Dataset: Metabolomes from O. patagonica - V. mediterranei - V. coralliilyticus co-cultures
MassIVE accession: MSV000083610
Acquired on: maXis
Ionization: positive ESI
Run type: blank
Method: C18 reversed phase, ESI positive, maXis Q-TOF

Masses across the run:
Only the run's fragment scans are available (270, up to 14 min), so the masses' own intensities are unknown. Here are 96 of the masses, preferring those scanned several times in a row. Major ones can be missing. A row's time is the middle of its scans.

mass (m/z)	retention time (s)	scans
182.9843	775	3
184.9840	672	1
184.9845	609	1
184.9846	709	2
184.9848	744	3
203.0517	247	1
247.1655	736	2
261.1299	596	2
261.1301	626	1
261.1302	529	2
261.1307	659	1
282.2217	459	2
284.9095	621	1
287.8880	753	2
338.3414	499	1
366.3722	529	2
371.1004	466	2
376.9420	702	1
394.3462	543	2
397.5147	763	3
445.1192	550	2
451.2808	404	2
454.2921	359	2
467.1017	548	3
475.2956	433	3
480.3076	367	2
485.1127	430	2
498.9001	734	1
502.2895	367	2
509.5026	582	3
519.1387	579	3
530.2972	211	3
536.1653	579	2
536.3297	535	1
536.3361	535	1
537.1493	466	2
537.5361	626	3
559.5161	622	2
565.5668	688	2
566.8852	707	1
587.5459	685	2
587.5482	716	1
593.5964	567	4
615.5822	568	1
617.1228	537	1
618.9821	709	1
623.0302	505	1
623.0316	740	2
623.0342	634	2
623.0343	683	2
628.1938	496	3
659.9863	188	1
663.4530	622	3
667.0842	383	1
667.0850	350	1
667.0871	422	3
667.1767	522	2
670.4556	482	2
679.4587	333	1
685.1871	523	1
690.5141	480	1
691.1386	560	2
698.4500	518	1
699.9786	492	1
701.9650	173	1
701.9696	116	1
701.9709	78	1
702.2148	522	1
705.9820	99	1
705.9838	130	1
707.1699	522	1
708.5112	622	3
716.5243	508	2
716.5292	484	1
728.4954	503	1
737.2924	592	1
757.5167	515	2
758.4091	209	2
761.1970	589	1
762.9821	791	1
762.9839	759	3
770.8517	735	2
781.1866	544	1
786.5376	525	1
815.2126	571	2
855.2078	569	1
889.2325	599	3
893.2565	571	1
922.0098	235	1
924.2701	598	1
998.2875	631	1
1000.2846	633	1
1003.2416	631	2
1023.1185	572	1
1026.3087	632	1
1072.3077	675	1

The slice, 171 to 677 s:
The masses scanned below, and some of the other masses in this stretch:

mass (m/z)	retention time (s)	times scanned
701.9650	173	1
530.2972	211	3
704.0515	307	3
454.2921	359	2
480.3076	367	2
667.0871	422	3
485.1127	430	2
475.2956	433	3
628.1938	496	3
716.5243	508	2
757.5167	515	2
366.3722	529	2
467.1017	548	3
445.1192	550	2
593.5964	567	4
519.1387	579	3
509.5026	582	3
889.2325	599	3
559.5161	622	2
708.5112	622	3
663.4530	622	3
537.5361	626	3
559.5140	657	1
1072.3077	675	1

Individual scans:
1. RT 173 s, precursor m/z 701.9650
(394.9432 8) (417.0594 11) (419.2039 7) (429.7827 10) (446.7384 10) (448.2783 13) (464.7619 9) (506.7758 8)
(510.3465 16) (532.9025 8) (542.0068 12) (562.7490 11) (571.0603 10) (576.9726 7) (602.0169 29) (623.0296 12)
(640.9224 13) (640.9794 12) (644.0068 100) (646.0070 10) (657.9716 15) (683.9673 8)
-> Tentative formulas, best first: C20H23BrFKNO18+, score 1.00. If right, neutral C20H23BrFNO18, [M+K]+. Under C20H23BrFKNO18+: assigned ions: 683.9673 C20H21BrFKNO17+, 646.0070 C20H22BrFNO17+, 644.0068 C20H23BrNO18+, 640.9224 C18H16BrFKO17+, 602.0169 C19H22BrFNO15+. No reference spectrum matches.

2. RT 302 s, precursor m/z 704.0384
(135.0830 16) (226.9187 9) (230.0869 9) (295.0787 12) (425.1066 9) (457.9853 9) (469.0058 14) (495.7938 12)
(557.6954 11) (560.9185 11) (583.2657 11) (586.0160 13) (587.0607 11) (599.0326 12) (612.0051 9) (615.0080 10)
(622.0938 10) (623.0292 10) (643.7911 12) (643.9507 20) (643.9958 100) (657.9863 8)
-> Formula C18H20F3N3O21S ([M+H]+), rings plus double bonds: 9. No structure assigned.
Assigned peaks: m/z 560.9185 C10H7F2N2O21S+ loss of C8H14FN; m/z 587.0607 C15H21F2N2O20+ loss of C3FNOS; m/z 643.9958 C15H16F2N3O21S+ loss of C3H5F; m/z 657.9863 C17H15F3NO21S+ loss of CH6N2

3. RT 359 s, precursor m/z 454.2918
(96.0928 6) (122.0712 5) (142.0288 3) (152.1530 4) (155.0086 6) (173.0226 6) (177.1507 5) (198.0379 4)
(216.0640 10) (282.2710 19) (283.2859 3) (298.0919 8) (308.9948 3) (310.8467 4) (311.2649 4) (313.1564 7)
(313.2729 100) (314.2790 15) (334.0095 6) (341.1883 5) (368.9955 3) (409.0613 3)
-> Fragments are those of a lysophosphatidylethanolamine. Mass fits LPE 16:0, C21H44NO7P, as [M+H]+.
Assigned peaks: m/z 313.2729 C19H37O3+ loss of C2H8NO4P; m/z 341.1883 C18H30O4P+

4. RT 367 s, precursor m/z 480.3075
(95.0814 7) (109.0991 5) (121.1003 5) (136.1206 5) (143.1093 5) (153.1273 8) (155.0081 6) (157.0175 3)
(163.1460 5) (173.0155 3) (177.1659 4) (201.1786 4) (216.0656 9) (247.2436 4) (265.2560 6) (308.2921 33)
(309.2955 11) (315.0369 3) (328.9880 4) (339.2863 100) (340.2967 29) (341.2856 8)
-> Level 3: LPE 18:1 | C23H46NO7P | [M+H]+.
Assigned peaks: m/z 121.1003 C9H13+; m/z 153.1273 C10H17O+; m/z 247.2436 C18H31+

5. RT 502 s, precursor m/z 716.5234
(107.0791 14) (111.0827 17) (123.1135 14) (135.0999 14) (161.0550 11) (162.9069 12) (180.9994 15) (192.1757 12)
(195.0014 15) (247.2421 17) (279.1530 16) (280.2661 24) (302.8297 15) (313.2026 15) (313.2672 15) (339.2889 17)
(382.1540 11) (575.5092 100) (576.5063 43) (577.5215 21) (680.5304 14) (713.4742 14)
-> Lipid: PE 34:2 (C39H74NO8P, [M+H]+).
Assigned peaks: m/z 192.1757 C13H22N+; m/z 247.2421 C18H31+; m/z 280.2661 C18H34NO+; m/z 313.2026 C17H29O5+; m/z 339.2889 C21H39O3+; m/z 577.5215 C37H69O4+ loss of C2H6NO4P

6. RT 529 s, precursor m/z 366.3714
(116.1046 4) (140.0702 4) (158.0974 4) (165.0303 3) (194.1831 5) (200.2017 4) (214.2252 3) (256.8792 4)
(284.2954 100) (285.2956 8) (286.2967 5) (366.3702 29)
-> Ion formula probably C24H48NO+. A better scan would help confirm this. Estimated probability 0.87.
Possible structures for C24H47NO [M+H]+ (probability): 10% N-cyclohexyloctadecanamide, CCCCCCCCCCCCCCCCCC(=O)NC1CCCCC1; 90% none of these
Assigned peaks: m/z 284.2954 C18H38NO+ loss of C6H10; m/z 366.3702 C24H48NO+ (precursor)

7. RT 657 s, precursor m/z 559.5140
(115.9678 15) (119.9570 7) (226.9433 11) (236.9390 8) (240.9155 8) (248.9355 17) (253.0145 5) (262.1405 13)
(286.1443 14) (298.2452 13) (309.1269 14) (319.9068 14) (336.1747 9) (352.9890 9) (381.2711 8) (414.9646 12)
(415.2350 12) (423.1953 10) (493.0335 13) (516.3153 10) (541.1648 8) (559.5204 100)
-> Ion formula probably C34H68N2NaO2+. This ion alone may not settle the call.

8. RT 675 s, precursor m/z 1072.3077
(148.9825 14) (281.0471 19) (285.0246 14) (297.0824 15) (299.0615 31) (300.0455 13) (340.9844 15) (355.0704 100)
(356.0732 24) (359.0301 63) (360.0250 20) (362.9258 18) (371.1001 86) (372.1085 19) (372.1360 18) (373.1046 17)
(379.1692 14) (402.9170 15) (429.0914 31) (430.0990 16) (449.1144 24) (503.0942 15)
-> Likely siloxane background ion. A better scan would help confirm this. Estimated probability 0.93.

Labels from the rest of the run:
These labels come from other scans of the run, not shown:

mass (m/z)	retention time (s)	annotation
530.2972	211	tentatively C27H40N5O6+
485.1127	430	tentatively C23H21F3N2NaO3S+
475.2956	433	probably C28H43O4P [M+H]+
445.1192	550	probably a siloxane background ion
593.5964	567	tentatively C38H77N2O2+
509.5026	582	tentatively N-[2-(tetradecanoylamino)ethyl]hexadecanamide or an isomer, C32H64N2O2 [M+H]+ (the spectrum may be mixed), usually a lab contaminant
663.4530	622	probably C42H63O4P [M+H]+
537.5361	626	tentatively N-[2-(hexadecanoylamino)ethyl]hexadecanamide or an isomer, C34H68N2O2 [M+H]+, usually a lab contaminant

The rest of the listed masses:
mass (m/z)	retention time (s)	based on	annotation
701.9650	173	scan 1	not assigned
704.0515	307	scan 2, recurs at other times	probably C18H20F3N3O21S [M+H]+ (perhaps background, or a peak's tail)
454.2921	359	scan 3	LPE 16:0, C21H44NO7P [M+H]+
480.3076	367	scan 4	LPE 18:1, C23H46NO7P [M+H]+
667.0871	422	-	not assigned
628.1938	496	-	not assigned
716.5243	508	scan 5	PE 34:2, C39H74NO8P [M+H]+
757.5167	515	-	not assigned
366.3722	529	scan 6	tentatively C24H48NO+
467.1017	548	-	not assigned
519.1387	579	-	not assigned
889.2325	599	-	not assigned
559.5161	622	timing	probably [M+Na]+ of the molecule that gives 537.5361 (tentatively N-[2-(hexadecanoylamino)ethyl]hexadecanamide or an isomer), usually a lab contaminant
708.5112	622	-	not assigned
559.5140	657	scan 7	tentatively C34H68N2NaO2+
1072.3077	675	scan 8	probably a siloxane background ion

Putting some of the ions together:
- At 626 s, 2 masses probably come from one molecule, tentatively N-[2-(hexadecanoylamino)ethyl]hexadecanamide or an isomer (C34H68N2O2), usually a lab contaminant: 537.5361 [M+H]+ and 559.5161 [M+Na]+.